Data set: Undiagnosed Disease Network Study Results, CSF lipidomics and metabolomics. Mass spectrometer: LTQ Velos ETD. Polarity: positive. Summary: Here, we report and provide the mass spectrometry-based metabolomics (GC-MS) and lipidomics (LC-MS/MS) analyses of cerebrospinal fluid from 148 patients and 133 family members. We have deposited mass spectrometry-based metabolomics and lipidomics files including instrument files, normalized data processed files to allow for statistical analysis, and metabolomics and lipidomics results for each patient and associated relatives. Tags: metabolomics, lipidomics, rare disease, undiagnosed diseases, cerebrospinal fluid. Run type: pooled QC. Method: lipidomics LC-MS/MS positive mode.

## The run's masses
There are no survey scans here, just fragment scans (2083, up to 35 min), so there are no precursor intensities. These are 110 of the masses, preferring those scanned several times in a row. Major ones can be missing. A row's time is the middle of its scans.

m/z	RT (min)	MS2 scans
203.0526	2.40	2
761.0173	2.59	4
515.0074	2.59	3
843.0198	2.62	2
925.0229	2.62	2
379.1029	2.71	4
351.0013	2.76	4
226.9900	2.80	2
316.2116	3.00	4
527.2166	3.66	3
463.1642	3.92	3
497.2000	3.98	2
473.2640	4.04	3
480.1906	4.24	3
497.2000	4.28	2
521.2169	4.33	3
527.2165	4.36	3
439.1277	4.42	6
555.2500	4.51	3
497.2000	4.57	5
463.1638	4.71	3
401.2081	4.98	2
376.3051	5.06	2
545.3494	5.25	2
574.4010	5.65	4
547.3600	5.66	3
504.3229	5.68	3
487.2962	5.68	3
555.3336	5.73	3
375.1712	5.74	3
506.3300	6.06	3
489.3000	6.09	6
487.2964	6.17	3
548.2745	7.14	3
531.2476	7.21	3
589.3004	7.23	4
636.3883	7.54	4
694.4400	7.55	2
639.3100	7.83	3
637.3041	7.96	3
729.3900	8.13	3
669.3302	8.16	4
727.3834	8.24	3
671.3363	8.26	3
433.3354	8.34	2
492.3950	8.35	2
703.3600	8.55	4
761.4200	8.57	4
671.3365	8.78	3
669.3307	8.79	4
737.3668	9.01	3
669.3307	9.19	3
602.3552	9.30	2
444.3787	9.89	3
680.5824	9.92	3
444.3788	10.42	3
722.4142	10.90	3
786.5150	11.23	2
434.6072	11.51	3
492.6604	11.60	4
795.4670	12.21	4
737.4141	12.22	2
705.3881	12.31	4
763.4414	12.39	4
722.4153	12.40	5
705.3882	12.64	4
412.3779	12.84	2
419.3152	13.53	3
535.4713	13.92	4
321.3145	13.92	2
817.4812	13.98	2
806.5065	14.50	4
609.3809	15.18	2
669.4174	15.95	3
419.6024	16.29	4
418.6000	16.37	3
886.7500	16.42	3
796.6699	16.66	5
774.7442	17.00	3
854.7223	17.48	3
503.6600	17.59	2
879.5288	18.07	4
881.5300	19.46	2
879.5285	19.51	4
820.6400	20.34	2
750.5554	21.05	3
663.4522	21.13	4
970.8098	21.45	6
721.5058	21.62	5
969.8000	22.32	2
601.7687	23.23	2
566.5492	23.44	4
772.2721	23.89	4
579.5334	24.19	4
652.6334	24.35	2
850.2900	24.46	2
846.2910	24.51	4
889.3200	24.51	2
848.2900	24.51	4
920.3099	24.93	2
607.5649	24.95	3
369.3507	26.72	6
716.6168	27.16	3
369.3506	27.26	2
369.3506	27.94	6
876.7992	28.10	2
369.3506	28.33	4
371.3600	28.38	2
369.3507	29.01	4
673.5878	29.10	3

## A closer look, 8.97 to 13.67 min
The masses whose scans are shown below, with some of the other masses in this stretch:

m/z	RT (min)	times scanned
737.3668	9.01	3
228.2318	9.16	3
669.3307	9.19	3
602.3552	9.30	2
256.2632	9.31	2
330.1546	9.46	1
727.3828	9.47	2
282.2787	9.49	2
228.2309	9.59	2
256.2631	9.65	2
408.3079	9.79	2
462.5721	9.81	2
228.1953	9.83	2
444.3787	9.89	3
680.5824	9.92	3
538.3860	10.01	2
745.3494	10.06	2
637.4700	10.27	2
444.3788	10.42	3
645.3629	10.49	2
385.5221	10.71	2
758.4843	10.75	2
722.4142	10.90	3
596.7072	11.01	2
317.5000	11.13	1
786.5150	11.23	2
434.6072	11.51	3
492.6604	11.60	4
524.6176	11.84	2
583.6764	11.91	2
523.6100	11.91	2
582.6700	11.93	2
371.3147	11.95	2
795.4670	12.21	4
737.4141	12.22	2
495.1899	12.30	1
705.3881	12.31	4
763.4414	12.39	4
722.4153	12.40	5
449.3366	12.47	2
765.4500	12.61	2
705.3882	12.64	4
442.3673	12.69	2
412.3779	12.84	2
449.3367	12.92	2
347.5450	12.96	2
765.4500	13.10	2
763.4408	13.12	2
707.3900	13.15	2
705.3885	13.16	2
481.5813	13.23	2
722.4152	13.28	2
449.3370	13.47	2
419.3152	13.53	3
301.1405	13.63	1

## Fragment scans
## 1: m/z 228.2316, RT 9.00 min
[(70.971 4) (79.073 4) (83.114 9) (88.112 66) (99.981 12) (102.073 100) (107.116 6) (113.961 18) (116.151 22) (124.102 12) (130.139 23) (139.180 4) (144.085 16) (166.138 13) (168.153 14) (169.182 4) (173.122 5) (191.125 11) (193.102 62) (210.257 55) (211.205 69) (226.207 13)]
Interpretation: Ion formula probably C14H30NO+. A better scan would help confirm this. Some main peaks are unassigned, so the spectrum may be mixed.

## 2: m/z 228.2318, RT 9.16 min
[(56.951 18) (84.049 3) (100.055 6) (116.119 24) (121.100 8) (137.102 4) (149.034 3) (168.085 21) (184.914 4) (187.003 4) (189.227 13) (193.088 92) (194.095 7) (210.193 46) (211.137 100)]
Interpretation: Composition C14H30NO+; not identified further. A better scan would help confirm this. Some main peaks are unassigned, so the spectrum may be mixed.

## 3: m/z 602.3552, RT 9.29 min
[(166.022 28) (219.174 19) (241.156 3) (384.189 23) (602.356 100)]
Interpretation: Likely Cn1c(=O)n(Cc2cc(C(C)(C)C)c(O)c(C(C)(C)C)c2)c(=O)n(Cc2cc(C(C)(C)C)c(O)c(C(C)(C)C)c2)c1=O (C34H49N3O5, [M+Na]+). Likely class: Benzene and substituted derivatives.
Annotated peaks:
- 166.022: C4H5N3NaO3+
- 602.356: C34H49N3NaO5+ precursor
Ranked candidates for C34H49N3O5 [M+Na]+:
- Cn1c(=O)n(Cc2cc(C(C)(C)C)c(O)c(C(C)(C)C)c2)c(=O)n(Cc2cc(C(C)(C)C)c(O)c(C(C)(C)C)c2)c1=O 77%
- something else 23%

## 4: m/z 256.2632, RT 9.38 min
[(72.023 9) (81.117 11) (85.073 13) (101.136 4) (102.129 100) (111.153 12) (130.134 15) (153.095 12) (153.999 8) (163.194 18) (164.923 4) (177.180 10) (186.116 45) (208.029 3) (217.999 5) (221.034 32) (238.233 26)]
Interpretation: Low-mass fragments fit 102.129 C6H16N+.

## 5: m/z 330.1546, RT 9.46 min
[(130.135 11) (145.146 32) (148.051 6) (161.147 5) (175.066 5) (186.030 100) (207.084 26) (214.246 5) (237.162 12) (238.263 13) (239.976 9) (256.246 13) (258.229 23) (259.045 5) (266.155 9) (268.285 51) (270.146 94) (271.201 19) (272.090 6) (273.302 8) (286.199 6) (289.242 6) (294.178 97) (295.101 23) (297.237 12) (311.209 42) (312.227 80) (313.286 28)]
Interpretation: Neutral losses: HCl to 294.178. Low-mass fragments fit 145.146 C6H17N4+, 130.135 C6H16N3+.

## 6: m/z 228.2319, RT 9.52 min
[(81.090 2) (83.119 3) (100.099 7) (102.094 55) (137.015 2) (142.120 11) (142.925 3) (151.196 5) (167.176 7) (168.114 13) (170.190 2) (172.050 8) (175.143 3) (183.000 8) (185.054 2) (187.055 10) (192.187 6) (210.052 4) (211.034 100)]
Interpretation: Ion formula probably C14H30NO+. A better scan would help confirm this. Some main peaks are unassigned, so the spectrum may be mixed.

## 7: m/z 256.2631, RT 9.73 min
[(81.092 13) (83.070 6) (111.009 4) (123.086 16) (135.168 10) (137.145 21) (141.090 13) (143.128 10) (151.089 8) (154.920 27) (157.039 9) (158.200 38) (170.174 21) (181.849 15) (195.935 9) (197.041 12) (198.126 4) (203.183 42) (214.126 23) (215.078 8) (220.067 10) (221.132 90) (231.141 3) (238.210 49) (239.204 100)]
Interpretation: Ion formula probably C16H34NO+. A better scan would help confirm this.

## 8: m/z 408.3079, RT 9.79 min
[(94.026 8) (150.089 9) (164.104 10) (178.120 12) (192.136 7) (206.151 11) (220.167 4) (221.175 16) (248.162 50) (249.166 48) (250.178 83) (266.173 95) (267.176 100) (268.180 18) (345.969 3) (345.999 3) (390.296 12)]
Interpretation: Ion formula probably C22H43NNaO4+. Another ion of the same compound would help confirm this.
Annotated peaks:
- 94.026: C3H5NNaO+
- 150.089: C7H13NNaO+
- 164.104: C8H15NNaO+
- 178.120: C9H17NNaO+
- 192.136: C10H19NNaO+
- 206.151: C11H21NNaO+
- 220.167: C12H23NNaO+
- 221.175: C11H25O4+
- 248.162: C13H23NNaO2+
- 250.178: C13H25NNaO2+
- 266.173: C13H25NNaO3+
- 390.296: C22H41NNaO3+

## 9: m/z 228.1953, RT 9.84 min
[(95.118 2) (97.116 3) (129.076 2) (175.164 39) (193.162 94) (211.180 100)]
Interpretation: Ion formula probably C13H26NO2+. Some main peaks are unassigned, so the spectrum may be mixed.

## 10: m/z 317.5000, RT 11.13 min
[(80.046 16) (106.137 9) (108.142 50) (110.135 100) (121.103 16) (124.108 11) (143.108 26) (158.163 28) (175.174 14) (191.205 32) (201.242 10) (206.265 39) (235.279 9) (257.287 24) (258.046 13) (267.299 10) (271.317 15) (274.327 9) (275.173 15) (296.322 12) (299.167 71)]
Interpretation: Not annotated.

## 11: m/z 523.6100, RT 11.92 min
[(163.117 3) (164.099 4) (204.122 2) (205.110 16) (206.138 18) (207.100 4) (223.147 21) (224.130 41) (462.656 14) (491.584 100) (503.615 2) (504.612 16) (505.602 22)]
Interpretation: Neutral losses: H2O to 505.602, CH4O to 491.584.

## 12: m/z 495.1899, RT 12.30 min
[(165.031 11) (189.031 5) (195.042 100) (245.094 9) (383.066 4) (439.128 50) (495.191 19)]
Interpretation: Neutral losses: C4H8 to 439.128. Candidate ion formulas, none certain: C21H37O9P2+, score 0.13.

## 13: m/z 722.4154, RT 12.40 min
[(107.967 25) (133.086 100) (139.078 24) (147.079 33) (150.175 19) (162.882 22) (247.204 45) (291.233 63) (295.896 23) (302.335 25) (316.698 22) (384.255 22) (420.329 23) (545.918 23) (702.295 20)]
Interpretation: Candidate ion formulas, none certain: C35H64NO12S+, score 0.10.

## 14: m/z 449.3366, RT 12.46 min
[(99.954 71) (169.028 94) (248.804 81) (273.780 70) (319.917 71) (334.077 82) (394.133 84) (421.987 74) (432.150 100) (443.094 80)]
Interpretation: Ion formula probably C26H45N2O4+. A better scan would help confirm this.

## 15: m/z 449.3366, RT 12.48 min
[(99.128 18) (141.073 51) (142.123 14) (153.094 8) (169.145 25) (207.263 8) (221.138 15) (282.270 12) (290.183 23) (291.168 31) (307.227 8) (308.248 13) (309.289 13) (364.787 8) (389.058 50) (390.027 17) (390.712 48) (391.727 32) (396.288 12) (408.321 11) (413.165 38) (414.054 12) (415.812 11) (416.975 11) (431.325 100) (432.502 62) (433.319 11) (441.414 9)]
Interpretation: Ion formula probably C26H45N2O4+. A better scan would help confirm this. Some main peaks are unassigned, so the spectrum may be mixed.

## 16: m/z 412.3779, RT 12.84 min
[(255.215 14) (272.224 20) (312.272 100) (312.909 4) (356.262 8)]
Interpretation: Composition C25H50NO3+; not identified further. A better scan would help confirm this. Some main peaks are unassigned, so the spectrum may be mixed.

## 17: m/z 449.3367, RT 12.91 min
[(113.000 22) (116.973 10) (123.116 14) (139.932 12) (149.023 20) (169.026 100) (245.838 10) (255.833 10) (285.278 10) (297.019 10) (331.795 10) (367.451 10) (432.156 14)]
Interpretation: Ion formula probably C26H45N2O4+. A better scan would help confirm this.
Annotated peaks:
- 113.000: C3HN2O3+
- 123.116: C9H15+
- 149.023: C8H5O3+
- 169.026: C6H5N2O4+
- 285.278: C18H37O2+

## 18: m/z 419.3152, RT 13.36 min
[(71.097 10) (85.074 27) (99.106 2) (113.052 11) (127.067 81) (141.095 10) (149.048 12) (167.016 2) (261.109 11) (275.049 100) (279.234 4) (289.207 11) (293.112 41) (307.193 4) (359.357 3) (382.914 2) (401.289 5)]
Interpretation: Composition C26H43O4+; not identified further. A better scan would help confirm this. Some main peaks are unassigned, so the spectrum may be mixed.

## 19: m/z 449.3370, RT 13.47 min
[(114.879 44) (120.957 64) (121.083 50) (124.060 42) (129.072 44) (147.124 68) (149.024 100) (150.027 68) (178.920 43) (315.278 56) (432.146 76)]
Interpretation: Ion formula probably C26H45N2O4+. A better scan would help confirm this.

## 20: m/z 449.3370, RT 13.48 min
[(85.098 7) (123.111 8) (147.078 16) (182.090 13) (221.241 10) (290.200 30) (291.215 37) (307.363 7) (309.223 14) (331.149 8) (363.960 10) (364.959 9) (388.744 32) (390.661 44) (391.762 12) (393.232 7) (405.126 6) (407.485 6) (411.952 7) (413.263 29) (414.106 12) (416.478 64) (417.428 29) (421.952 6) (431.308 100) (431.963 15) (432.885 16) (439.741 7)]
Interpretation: Composition C26H45N2O4+; not identified further. A better scan would help confirm this. Some main peaks are unassigned, so the spectrum may be mixed.

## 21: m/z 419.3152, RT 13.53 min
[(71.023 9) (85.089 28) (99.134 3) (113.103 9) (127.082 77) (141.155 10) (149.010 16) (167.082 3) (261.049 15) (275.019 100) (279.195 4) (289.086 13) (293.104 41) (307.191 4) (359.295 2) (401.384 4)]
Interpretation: Composition C26H43O4+; not identified further. A better scan would help confirm this. Some main peaks are unassigned, so the spectrum may be mixed.

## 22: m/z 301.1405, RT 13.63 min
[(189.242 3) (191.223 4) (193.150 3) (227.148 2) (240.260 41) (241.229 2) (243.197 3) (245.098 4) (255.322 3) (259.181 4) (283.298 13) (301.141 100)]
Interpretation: Composition C16H22NaO4+; not identified further. Another ion of the same compound would help confirm this.

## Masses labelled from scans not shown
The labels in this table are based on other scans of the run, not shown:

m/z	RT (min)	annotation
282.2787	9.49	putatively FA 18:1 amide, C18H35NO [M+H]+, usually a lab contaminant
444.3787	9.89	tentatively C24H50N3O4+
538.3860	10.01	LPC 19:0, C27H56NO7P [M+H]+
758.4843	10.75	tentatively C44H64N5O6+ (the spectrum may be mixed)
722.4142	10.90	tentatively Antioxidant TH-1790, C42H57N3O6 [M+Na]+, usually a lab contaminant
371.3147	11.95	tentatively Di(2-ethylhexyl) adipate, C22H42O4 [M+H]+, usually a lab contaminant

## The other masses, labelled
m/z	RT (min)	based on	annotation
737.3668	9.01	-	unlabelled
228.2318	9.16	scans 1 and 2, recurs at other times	tentatively C14H30NO+ (the spectrum may be mixed) (perhaps background, or a peak's tail)
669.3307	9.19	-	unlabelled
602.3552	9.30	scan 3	likely Cn1c(=O)n(Cc2cc(C(C)(C)C)c(O)c(C(C)(C)C)c2)c(=O)n(Cc2cc(C(C)(C)C)c(O)c(C(C)(C)C)c2)c1=O, C34H49N3O5 [M+Na]+, usually a lab contaminant
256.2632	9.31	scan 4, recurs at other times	unlabelled (perhaps background, or a peak's tail)
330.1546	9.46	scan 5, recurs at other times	unlabelled (perhaps background, or a peak's tail)
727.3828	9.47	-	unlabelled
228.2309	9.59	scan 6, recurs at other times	tentatively C14H30NO+ (the spectrum may be mixed) (perhaps background, or a peak's tail)
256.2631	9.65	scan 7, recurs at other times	tentatively C16H34NO+ (perhaps background, or a peak's tail)
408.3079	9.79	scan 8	tentatively C22H43NNaO4+
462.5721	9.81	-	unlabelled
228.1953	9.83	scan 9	tentatively C13H26NO2+ (the spectrum may be mixed)
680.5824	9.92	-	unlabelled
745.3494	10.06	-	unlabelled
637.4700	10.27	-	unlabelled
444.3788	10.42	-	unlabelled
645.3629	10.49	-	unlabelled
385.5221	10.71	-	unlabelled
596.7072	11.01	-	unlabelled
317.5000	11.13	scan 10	unlabelled
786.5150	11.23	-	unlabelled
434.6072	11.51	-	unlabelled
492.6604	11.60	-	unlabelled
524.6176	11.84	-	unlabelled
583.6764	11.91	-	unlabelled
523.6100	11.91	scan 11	unlabelled
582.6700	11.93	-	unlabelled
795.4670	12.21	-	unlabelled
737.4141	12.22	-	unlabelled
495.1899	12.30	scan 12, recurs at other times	unlabelled (perhaps background, or a peak's tail)
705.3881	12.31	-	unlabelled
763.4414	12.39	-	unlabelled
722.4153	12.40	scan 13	unlabelled
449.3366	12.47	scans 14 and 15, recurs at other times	tentatively C26H45N2O4+ (perhaps background, or a peak's tail)
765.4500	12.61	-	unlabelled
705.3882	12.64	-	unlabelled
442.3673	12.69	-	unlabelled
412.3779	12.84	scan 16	probably C25H50NO3+ (the spectrum may be mixed)
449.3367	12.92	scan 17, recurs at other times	tentatively C26H45N2O4+ (perhaps background, or a peak's tail)
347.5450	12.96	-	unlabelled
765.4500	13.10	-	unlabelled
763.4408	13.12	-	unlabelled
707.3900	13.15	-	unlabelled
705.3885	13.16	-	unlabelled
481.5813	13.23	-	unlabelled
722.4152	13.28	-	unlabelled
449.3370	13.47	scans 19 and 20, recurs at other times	tentatively C26H45N2O4+ (perhaps background, or a peak's tail)
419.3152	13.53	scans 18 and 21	probably C26H43O4+ (the spectrum may be mixed)
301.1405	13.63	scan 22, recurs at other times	probably C16H22NaO4+ (perhaps background, or a peak's tail)